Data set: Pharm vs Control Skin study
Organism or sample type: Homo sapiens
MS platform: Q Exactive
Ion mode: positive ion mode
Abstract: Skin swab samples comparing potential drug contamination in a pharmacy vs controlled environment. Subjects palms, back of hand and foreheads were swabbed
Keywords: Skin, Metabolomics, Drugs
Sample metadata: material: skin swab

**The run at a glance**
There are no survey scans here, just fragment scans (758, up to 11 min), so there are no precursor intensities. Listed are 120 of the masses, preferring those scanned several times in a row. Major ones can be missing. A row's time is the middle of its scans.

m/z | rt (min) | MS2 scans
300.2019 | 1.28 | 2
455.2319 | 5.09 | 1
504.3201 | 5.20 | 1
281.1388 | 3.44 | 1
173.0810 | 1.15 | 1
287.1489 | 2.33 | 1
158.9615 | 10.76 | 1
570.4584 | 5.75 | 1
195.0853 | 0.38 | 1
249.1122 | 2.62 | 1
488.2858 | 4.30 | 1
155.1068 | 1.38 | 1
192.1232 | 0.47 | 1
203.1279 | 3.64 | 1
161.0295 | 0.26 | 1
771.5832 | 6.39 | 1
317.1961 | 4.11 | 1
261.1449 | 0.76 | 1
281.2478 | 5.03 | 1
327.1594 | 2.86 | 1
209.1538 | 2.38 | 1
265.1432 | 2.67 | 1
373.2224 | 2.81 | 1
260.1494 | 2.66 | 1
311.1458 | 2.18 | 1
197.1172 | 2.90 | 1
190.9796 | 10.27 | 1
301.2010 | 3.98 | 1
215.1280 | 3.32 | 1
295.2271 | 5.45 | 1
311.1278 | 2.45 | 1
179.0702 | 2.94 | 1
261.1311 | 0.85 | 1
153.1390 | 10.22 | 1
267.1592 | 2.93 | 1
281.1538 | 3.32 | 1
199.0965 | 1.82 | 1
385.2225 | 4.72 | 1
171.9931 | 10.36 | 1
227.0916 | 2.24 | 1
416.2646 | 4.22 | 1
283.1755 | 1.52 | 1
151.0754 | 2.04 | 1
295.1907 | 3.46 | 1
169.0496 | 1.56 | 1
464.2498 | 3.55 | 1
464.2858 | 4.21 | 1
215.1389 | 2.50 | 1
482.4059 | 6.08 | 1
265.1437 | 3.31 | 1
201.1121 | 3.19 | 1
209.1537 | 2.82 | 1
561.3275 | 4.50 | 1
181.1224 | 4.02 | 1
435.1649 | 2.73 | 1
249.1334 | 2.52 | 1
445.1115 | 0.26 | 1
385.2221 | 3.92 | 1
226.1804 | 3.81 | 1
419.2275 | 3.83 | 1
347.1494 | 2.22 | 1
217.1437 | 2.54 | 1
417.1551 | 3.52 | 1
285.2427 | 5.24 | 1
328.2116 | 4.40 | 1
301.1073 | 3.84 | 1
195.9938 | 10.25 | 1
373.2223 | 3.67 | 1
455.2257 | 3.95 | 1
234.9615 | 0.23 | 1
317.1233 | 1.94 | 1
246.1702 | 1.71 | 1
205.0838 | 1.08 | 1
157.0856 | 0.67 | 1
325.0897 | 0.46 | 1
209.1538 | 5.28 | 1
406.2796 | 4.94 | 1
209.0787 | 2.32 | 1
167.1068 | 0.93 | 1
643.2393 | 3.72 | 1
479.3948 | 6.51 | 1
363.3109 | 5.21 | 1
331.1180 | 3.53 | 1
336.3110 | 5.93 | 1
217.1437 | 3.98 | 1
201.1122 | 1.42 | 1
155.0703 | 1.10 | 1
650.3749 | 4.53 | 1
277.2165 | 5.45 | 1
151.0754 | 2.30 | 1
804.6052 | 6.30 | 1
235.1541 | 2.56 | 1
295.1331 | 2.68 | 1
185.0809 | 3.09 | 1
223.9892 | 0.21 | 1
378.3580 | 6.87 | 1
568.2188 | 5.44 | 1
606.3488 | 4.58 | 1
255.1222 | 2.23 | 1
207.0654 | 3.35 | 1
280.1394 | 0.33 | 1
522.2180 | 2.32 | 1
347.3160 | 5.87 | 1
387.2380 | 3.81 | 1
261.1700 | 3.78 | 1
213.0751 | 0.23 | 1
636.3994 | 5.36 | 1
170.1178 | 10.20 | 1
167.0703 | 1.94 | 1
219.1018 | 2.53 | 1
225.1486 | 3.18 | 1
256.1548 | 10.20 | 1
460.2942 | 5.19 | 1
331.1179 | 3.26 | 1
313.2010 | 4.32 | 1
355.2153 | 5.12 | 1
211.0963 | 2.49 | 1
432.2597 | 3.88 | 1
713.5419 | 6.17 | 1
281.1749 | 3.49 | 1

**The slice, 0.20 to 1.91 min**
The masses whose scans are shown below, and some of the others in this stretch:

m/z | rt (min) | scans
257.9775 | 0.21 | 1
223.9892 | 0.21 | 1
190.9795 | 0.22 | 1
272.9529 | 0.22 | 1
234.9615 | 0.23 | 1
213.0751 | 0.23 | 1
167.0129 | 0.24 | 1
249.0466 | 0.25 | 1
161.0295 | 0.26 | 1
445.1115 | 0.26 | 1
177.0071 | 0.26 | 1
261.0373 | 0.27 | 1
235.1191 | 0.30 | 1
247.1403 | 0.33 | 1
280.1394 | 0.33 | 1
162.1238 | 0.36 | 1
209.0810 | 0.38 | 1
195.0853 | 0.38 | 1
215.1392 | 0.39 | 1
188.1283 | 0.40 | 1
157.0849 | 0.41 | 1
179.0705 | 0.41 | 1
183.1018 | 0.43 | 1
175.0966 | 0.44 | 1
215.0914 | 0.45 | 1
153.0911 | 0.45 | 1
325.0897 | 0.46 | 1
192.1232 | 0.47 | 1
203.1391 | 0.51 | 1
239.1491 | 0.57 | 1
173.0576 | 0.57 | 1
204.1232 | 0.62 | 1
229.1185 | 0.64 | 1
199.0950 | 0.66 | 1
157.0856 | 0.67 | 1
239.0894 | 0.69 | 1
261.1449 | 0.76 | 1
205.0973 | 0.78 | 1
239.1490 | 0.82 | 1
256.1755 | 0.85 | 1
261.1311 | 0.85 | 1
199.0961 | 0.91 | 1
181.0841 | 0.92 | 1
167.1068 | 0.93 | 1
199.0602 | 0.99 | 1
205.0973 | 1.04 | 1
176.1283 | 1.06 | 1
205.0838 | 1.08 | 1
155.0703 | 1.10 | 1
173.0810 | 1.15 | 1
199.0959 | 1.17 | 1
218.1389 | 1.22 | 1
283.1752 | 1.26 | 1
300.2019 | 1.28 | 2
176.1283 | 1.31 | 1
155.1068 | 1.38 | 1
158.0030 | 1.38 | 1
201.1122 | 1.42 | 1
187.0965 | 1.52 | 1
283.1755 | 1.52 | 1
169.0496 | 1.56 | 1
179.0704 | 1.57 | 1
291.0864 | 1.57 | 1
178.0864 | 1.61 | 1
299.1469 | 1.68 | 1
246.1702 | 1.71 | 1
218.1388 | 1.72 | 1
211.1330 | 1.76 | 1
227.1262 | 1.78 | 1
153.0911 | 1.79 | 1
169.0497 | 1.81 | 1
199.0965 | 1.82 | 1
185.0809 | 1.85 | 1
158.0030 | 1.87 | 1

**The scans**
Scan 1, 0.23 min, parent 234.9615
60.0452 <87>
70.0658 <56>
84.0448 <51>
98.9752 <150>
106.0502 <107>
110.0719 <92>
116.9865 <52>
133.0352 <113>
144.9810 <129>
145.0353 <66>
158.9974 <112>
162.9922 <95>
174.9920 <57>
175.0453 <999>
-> Likely inorganic or metal-containing ion. A better scan would help confirm this. (p = 0.78)

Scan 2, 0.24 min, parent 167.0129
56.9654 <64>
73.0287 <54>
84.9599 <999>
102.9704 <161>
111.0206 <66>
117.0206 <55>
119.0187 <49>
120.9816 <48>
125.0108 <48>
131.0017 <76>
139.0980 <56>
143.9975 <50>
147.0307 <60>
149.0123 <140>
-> Low-mass fragments fit 73.0287 C3H5O2+.

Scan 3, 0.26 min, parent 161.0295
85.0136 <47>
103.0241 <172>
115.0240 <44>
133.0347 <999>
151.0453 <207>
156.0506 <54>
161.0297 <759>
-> Reads as magnesium adduct ion (MgC4H9O5+). (p = 0.94)

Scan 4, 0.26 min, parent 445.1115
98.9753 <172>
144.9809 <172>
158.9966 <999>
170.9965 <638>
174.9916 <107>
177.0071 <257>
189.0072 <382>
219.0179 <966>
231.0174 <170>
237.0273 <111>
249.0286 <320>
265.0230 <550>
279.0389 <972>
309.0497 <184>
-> Likely metal adduct ion. (p = 0.57)

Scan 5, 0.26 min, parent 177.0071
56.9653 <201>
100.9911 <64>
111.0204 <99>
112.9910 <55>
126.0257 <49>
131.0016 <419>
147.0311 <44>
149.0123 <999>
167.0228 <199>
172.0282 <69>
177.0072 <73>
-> Reads as calcium adduct ion (CaC4H9O5+). (p = 0.97)

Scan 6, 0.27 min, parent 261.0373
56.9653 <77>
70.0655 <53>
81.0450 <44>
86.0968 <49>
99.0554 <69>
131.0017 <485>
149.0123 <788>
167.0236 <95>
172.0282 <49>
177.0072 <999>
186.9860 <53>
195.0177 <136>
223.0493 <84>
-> Low-mass fragments fit 99.0554 C4H7N2O+, 70.0655 C4H8N+.

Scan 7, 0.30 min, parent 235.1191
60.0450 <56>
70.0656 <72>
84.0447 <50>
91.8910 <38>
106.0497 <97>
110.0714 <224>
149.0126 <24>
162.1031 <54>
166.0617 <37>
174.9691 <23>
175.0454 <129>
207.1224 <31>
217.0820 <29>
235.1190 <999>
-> [M+H]+ of C11H14N4O2, probably Cyclo(his-pro), O=C1C(Cc2cnc[nH]2)N=C(O)C2CCCN12. (p = 0.80).
Fragment ions:
- 60.0450 C2H6NO+
- 70.0656 C4H8N+ pyrrolinium (proline/pyrrolidine immonium)
- 84.0447 C4H6NO+
- 110.0714 C5H8N3+ histidine immonium
- 162.1031 C9H12N3+ (loss of C2H3NO2)
- 166.0617 C7H8N3O2+ (loss of C4H7N)
- 235.1190 C11H15N4O2+ precursor
Ranked candidates for C11H14N4O2 [M+H]+:
- Cyclo(his-pro), O=C1C(Cc2cnc[nH]2)N=C(O)C2CCCN12, p=0.80
- not listed, p=0.20

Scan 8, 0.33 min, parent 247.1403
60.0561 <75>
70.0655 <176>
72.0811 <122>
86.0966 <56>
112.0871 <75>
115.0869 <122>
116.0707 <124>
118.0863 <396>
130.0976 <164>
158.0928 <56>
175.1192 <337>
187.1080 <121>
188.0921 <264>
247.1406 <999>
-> Level 3: related to the [M+H]+ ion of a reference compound, CCC(=O)NC(CCCN=C(N)N)C(=O)O, with +O (+15.9949 Da). Formula C9H18N4O4, [M+H]+. The scaffold is a hypothesis.
Fragment ions:
- 70.0655 C4H8N+
- 72.0811 C4H10N+
- 112.0871 C5H10N3+
- 115.0869 C5H11N2O+
- 116.0707 C5H10NO2+
- 130.0976 C5H12N3O+
- 158.0928 C6H12N3O2+ (loss of C3H7NO2)
- 175.1192 C6H15N4O2+ (loss of C3H4O2)
- 187.1080 C8H15N2O3+ (loss of CH4N2O)
- 188.0921 C8H14NO4+ (loss of CH5N3)
- 247.1406 C9H19N4O4+ precursor

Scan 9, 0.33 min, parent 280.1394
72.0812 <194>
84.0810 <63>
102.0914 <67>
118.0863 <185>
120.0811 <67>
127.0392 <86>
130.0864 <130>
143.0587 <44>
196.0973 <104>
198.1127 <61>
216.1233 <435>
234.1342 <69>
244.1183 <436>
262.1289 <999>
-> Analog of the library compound (CC(C)CC(NC(C=O)C(O)C(O)C(O)CO)C(=O)O); mass difference -14.0157, -CH2. So [M+H]+ of C11H21NO7. The link is tentative.
Fragment ions:
- 72.0812 C4H10N+
- 118.0863 C5H12NO2+
- 127.0392 C6H7O3+
- 196.0973 C10H14NO3+
- 198.1127 C10H16NO3+
- 216.1233 C10H18NO4+ (loss of CH2O2 + H2O)
- 234.1342 C10H20NO5+ (loss of CH2O2)
- 244.1183 C11H18NO5+ (loss of 2 H2O)
- 262.1289 C11H20NO6+ (loss of H2O)

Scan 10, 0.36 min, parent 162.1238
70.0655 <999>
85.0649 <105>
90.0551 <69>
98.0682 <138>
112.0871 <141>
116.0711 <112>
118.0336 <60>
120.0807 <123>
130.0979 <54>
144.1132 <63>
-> Ion formula C6H16N3O2+; adduct and structure open. (p = 0.99).
Fragment ions:
- 70.0655 C4H8N+ (loss of C2H8N2O2)
- 85.0649 C5H9O+ (loss of CH7N3O)
- 90.0551 C3H8NO2+ (loss of C3H8N2)
- 112.0871 C5H10N3+
- 116.0711 C5H10NO2+ (loss of CH6N2)
- 130.0979 C5H12N3O+ (loss of CH4O)
- 144.1132 C6H14N3O+ (loss of H2O)

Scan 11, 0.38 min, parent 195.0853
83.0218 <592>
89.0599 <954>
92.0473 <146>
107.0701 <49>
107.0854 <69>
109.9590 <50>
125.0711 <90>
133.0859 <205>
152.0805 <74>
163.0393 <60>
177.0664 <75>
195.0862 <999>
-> Ion C6H12N4NaO2+, likely [M+Na]+ of C6H12N4O2; structure open. (p = 0.72).
Fragment ions:
- 89.0599 C4H9O2+
- 92.0473 C4H7NNa+
- 125.0711 C6H9N2O+ (loss of H3N2NaO)
- 152.0805 C5H11N3NaO+ (loss of HNCO)
- 195.0862 C6H12N4NaO2+ precursor
Ranked candidates for C6H12N4O2 [M+Na]+:
- NC(=O)NC1CCCN1C(N)=O (in silico), p=0.16
- Crotonylidene diurea, CC1CC(NC(N)=O)NC(=O)N1, p=0.10
- not listed, p=0.74

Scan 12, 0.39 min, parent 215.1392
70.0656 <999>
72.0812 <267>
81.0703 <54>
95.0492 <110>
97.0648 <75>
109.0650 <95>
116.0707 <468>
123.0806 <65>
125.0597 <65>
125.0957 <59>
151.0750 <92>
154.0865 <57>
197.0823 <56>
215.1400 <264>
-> Ion C10H19N2O3+, likely [M+H]+ of C10H18N2O3; structure open. (p = 0.95).
Fragment ions:
- 70.0656 C4H8N+
- 72.0812 C4H10N+
- 81.0703 C6H9+
- 95.0492 C6H7O+
- 97.0648 C6H9O+
- 109.0650 C7H9O+
- 116.0707 C5H10NO2+ (loss of C5H9NO)
- 123.0806 C8H11O+ (loss of C2H8N2O2)
- 125.0597 C7H9O2+ (loss of C3H10N2O)
- 125.0957 C8H13O+ (loss of C2H6N2O2)
- 151.0750 C9H11O2+
- 154.0865 C8H12NO2+ (loss of C2H7NO)
- 215.1400 C10H19N2O3+ precursor
Ranked candidates for C10H18N2O3 [M+H]+:
- H-Pro-Val-OH, CC(C)C(NC(=O)C1CCCN1)C(=O)O, p=0.11
- not listed, p=0.89

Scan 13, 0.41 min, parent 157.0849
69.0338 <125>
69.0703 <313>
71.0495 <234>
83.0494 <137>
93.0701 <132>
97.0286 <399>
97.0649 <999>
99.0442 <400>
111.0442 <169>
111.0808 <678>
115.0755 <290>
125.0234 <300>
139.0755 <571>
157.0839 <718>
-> Precursor loses H2O to 139.0755, C2H2O to 115.0755, C2H6O to 111.0442, C2H4O2 to 97.0649. Low-mass fragments fit 139.0755 C8H11O2+, 115.0755 C6H11O2+, 111.0808 C7H11O+, 111.0442 C6H7O2+, 99.0442 C5H7O2+, 97.0649 C6H9O+, 97.0286 C5H5O2+, 93.0701 C7H9+, 83.0494 C5H7O+, 71.0495 C4H7O+, 69.0703 C5H9+, 69.0338 C4H5O+.

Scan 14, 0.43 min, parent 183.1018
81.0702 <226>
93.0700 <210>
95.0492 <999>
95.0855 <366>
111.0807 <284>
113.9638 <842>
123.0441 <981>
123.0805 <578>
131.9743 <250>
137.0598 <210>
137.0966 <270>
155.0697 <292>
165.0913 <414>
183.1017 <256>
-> Ion C10H15O3+, likely [M+H]+ of C10H14O3; structure open. (p = 0.78).
Fragment ions:
- 81.0702 C6H9+
- 93.0700 C7H9+ (loss of C3H6O3)
- 95.0492 C6H7O+ (loss of C4H8O2)
- 95.0855 C7H11+ (loss of C3H4O3)
- 111.0807 C7H11O+ (loss of C3H4O2)
- 123.0441 C7H7O2+ (loss of C3H8O)
- 123.0805 C8H11O+ (loss of C2H4O2)
- 137.0598 C8H9O2+ (loss of C2H6O)
- 137.0966 C9H13O+ (loss of CH2O2)
- 155.0697 C8H11O3+ (loss of C2H4)
- 165.0913 C10H13O2+ (loss of H2O)
- 183.1017 C10H15O3+ precursor

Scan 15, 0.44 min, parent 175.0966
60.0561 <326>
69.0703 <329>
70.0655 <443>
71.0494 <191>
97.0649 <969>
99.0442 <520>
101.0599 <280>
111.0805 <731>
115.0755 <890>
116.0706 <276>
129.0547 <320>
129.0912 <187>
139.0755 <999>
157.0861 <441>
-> Precursor loses H2O to 157.0861, 2 H2O to 139.0755, C2H4O2 to 115.0755, CH2O2 + H2O to 111.0805. Low-mass fragments fit 157.0861 C8H13O3+, 129.0912 C7H13O2+, 129.0547 C6H9O3+, 116.0706 C5H10NO2+, 115.0755 C6H11O2+, 111.0805 C7H11O+, 101.0599 C5H9O2+, 99.0442 C5H7O2+, 97.0649 C6H9O+, 71.0494 C4H7O+, 70.0655 C4H8N+, 69.0703 C5H9+. Often a marker: 70.0655 (proline immonium); isomers are possible.

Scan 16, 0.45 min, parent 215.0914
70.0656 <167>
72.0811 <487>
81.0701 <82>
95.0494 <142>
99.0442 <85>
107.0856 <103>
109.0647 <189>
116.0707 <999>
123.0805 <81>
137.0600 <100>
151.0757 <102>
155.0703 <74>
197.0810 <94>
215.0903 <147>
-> Precursor loses CH2O2 + H2O to 151.0757. Low-mass fragments fit 155.0703 C8H11O3+, 151.0757 C9H11O2+, 137.0600 C8H9O2+, 123.0805 C8H11O+, 109.0647 C7H9O+, 107.0856 C8H11+, 99.0442 C5H7O2+, 95.0494 C6H7O+, 81.0701 C6H9+, 72.0811 C4H10N+, 70.0656 C4H8N+. Often a marker: 70.0656 (proline immonium); isomers are possible.

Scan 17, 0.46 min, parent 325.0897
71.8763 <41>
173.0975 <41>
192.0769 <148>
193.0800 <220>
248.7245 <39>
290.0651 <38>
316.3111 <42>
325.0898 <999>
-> Ion formula C13H18NaO8+; adduct and structure open. This ion alone may not settle the call.

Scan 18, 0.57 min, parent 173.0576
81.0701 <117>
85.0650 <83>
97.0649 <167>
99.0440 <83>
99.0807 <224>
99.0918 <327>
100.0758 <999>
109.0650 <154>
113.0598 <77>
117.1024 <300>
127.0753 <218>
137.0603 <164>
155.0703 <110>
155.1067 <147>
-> Low-mass fragments fit 137.0603 C8H9O2+, 109.0650 C7H9O+, 99.0440 C5H7O2+, 97.0649 C6H9O+, 85.0650 C5H9O+, 81.0701 C6H9+.

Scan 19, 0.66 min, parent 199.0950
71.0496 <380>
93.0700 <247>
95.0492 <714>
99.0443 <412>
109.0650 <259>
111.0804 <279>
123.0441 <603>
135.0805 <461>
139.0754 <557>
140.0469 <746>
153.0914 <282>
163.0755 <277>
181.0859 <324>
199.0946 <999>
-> Low-mass fragments fit 153.0914 C9H13O2+, 135.0805 C9H11O+, 123.0441 C7H7O2+, 111.0804 C7H11O+, 109.0650 C7H9O+, 99.0443 C5H7O2+, 95.0492 C6H7O+, 93.0700 C7H9+, 71.0496 C4H7O+.

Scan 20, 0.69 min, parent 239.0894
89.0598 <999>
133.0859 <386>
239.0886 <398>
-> Ion C10H16NaO5+, likely [M+Na]+ of C10H16O5; structure open. A better scan would help confirm this. (p = 0.70).
Fragment ions:
- 89.0598 C4H9O2+
- 133.0859 C6H13O3+
- 239.0886 C10H16NaO5+ precursor

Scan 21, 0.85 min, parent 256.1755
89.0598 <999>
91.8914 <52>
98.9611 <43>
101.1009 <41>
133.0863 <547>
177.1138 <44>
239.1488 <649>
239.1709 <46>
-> [M+NH4]+ of C10H22O6: pentaethylene glycol, OCCOCCOCCOCCOCCO. (p = 0.90).
Fragment ions:
- 89.0598 C4H9O2+
- 133.0863 C6H13O3+
- 239.1488 C10H23O6+ (loss of NH3)
Ranked candidates for C10H22O6 [M+NH4]+:
- pentaethylene glycol, OCCOCCOCCOCCOCCO, p=0.90
- not listed, p=0.10

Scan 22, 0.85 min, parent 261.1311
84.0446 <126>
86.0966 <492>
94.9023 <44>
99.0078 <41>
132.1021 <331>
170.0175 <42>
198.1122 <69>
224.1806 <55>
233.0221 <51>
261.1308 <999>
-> Appears at about the same time as scan 21, and together they fit one molecule, C10H22O6, as [M+NH4]+ there and [M+Na]+ here. Without that clue: Low-mass fragments fit 132.1021 C6H14NO2+, 86.0966 C5H12N+, 84.0446 C4H6NO+. Often a marker: 86.0966 (leucine or isoleucine immonium), 84.0446 (glutamate or glutamine fragment); isomers are possible.

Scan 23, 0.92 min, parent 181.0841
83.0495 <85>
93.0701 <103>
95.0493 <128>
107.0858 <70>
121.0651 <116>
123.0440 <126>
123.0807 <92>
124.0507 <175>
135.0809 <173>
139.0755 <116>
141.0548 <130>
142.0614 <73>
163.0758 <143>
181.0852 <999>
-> Tentative composition C10H13O3+. (p = 0.85).
Fragment ions:
- 83.0495 C5H7O+ (loss of C5H6O2)
- 93.0701 C7H9+ (loss of C3H4O3)
- 95.0493 C6H7O+ (loss of C4H6O2)
- 107.0858 C8H11+ (loss of C2H2O3)
- 121.0651 C8H9O+ (loss of C2H4O2)
- 123.0440 C7H7O2+ (loss of C3H6O)
- 123.0807 C8H11O+ (loss of C2H2O2)
- 135.0809 C9H11O+ (loss of CH2O2)
- 139.0755 C8H11O2+ (loss of C2H2O)
- 141.0548 C7H9O3+ (loss of C3H4)
- 163.0758 C10H11O2+ (loss of H2O)
- 181.0852 C10H13O3+ precursor

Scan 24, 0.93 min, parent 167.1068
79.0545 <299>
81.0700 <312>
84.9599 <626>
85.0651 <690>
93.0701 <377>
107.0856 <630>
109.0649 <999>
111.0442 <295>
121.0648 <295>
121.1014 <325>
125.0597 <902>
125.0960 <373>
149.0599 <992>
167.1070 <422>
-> Ion C10H15O2+, likely [M+H]+ of C10H14O2; structure open. (p = 0.85).
Fragment ions:
- 79.0545 C6H7+ (loss of C4H8O2)
- 81.0700 C6H9+ (loss of C4H6O2)
- 85.0651 C5H9O+ (loss of C5H6O)
- 93.0701 C7H9+ (loss of C3H6O2)
- 107.0856 C8H11+ (loss of C2H4O2)
- 109.0649 C7H9O+ (loss of C3H6O)
- 111.0442 C6H7O2+ (loss of C4H8)
- 121.0648 C8H9O+ (loss of C2H6O)
- 121.1014 C9H13+ (loss of CH2O2)
- 125.0597 C7H9O2+ (loss of C3H6)
- 125.0960 C8H13O+ (loss of C2H2O)
- 167.1070 C10H15O2+ precursor

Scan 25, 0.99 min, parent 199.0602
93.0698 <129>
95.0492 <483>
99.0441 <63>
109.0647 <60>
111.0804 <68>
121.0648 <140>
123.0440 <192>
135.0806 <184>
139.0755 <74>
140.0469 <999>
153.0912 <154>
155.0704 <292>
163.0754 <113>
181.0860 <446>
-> Tentatively Syringic acid, COc1cc(C(=O)O)cc(OC)c1O or a related isomer (C9H10O5, [M+H]+). (p = 0.54). Likely class: Benzene and substituted derivatives.
Fragment ions:
- 93.0698 C7H9+
- 95.0492 C6H7O+
- 99.0441 C5H7O2+
- 109.0647 C7H9O+ (loss of C2H2O4)
- 111.0804 C7H11O+ (loss of C2O4)
- 121.0648 C8H9O+ (loss of CH2O4)
- 123.0440 C7H7O2+ (loss of C2H4O3)
- 140.0469 C7H8O3+•
- 155.0704 C8H11O3+ (loss of CO2)
Ranked candidates for C9H10O5 [M+H]+:
- Syringic acid, COc1cc(C(=O)O)cc(OC)c1O, p=0.44
- 3-Hydroxy-4,5-dimethoxybenzoic acid, COc1cc(C(=O)O)cc(O)c1OC, p=0.11
- not listed, p=0.45

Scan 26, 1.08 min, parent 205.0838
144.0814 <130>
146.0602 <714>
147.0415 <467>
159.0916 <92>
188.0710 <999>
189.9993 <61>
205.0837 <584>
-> Ion formula C10H14NaO3+; adduct and structure open. This ion alone may not settle the call. Much of the strong signal is not assigned to this ion.

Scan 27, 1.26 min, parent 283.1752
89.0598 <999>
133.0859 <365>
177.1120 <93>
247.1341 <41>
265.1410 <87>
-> [M+H]+ of C12H26O7, probably Hexaethylene glycol, OCCOCCOCCOCCOCCOCCO. (p = 0.81).
Fragment ions:
- 89.0598 C4H9O2+
- 133.0859 C6H13O3+
- 177.1120 C8H17O4+
Ranked candidates for C12H26O7 [M+H]+:
- Hexaethylene glycol, OCCOCCOCCOCCOCCOCCO, p=0.81
- not listed, p=0.19

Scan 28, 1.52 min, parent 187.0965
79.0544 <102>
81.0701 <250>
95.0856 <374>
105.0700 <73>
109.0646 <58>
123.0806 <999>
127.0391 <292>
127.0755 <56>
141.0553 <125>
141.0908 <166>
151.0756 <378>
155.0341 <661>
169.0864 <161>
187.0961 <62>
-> Ion C9H15O4+, likely [M+H]+ of C9H14O4; structure open. (p = 0.88).
Fragment ions:
- 79.0544 C6H7+
- 81.0701 C6H9+
- 95.0856 C7H11+ (loss of C2H4O4)
- 105.0700 C8H9+
- 109.0646 C7H9O+ (loss of C2H6O3)
- 123.0806 C8H11O+ (loss of CH2O2 + H2O)
- 127.0391 C6H7O3+ (loss of C3H8O)
- 127.0755 C7H11O2+ (loss of C2H4O2)
- 141.0553 C7H9O3+ (loss of C2H6O)
- 141.0908 C8H13O2+ (loss of CH2O2)
- 151.0756 C9H11O2+ (loss of 2 H2O)
- 169.0864 C9H13O3+ (loss of H2O)
- 187.0961 C9H15O4+ precursor

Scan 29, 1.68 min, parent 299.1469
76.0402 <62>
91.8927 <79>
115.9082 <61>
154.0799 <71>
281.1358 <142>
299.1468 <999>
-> Ion formula C13H24NaO6+; adduct and structure open. A better scan would help confirm this.

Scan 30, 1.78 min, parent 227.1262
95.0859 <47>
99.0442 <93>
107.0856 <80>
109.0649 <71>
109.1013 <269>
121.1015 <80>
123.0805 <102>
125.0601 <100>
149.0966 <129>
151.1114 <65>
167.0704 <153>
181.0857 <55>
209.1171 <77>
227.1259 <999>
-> Low-mass fragments fit 125.0601 C7H9O2+, 123.0805 C8H11O+, 121.1015 C9H13+, 109.1013 C8H13+, 109.0649 C7H9O+, 107.0856 C8H11+, 99.0442 C5H7O2+, 95.0859 C7H11+.

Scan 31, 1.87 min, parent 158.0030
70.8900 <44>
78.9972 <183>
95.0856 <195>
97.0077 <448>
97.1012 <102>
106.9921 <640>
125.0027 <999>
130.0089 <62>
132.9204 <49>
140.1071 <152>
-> Unassigned.

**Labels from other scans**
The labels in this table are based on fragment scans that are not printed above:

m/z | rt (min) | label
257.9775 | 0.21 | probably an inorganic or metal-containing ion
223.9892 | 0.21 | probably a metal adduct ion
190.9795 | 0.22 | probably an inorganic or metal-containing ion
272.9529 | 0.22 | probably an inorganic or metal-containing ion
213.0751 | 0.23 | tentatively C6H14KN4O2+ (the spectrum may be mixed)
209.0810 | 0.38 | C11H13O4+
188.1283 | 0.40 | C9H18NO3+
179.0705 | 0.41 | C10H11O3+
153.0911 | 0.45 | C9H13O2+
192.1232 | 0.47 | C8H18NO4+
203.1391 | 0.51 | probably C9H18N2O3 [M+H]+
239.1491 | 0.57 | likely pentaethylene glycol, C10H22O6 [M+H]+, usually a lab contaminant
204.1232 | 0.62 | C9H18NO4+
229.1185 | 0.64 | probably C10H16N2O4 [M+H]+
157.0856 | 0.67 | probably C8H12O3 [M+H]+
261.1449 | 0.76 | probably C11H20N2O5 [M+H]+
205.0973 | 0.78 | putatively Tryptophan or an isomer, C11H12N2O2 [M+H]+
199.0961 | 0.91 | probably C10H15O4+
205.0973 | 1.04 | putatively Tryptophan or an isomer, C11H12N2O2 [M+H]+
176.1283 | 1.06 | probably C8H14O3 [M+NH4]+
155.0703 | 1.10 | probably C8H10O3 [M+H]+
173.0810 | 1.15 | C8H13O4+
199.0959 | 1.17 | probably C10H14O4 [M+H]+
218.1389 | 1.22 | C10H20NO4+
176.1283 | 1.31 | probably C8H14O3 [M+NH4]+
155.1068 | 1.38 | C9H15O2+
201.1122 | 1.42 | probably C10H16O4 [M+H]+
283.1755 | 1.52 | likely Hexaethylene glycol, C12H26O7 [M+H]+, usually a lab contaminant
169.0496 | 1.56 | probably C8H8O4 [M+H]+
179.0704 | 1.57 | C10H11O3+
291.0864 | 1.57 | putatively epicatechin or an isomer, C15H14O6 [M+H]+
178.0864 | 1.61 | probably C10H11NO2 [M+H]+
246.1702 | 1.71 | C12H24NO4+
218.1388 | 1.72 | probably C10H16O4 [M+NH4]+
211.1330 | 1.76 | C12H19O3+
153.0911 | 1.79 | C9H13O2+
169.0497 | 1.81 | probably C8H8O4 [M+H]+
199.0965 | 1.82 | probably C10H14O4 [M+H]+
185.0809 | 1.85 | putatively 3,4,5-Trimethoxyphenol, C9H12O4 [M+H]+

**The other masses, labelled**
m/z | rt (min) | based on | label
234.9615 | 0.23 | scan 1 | probably an inorganic or metal-containing ion
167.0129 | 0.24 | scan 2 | unassigned
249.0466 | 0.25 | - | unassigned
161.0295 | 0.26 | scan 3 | probably a magnesium adduct ion
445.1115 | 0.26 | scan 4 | probably a metal adduct ion
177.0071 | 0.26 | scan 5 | probably a calcium adduct ion
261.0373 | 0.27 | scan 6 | unassigned
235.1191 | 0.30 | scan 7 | likely Cyclo(his-pro), C11H14N4O2 [M+H]+
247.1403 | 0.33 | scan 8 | probably C9H18N4O4 [M+H]+
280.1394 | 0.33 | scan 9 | probably C11H21NO7 [M+H]+
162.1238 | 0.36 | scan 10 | C6H16N3O2+
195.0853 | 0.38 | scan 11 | probably C6H12N4O2 [M+Na]+
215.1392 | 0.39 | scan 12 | probably C10H18N2O3 [M+H]+
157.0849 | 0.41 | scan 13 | unassigned
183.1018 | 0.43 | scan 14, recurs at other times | probably C10H14O3 [M+H]+ (perhaps background, or a peak's tail)
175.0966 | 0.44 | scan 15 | unassigned
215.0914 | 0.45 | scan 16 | unassigned
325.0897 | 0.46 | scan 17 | probably C13H18NaO8+
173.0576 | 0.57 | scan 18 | unassigned
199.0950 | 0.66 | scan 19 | unassigned
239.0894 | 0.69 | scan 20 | probably C10H16O5 [M+Na]+
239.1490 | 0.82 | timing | probably [M+H]+ of the molecule that gives 256.1755 (pentaethylene glycol), usually a lab contaminant
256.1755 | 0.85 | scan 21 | pentaethylene glycol, C10H22O6 [M+NH4]+, usually a lab contaminant
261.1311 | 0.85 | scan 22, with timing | probably [M+Na]+ of the molecule that gives 256.1755 (pentaethylene glycol), usually a lab contaminant
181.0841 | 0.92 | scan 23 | tentatively C10H13O3+
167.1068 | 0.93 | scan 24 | probably C10H14O2 [M+H]+
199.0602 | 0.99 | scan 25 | tentatively Syringic acid or an isomer, C9H10O5 [M+H]+
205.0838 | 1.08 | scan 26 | probably C10H14NaO3+ (the spectrum may be mixed)
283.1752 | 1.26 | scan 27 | likely Hexaethylene glycol, C12H26O7 [M+H]+, usually a lab contaminant
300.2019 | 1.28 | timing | probably [M+NH4]+ of the molecule that gives 283.1752 (likely Hexaethylene glycol), usually a lab contaminant
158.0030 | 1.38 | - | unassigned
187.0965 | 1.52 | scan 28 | probably C9H14O4 [M+H]+
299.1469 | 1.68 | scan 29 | probably C13H24NaO6+
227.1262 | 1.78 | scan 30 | unassigned
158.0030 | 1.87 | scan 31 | unassigned

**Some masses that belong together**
- At 0.85 min, 3 masses probably come from one molecule, pentaethylene glycol (C10H22O6), usually a lab contaminant: 256.1755 [M+NH4]+, 239.1490 [M+H]+ and 261.1311 [M+Na]+.
- At 1.26 min, 2 masses probably come from one molecule, likely Hexaethylene glycol (C12H26O7), usually a lab contaminant: 283.1752 [M+H]+ and 300.2019 [M+NH4]+.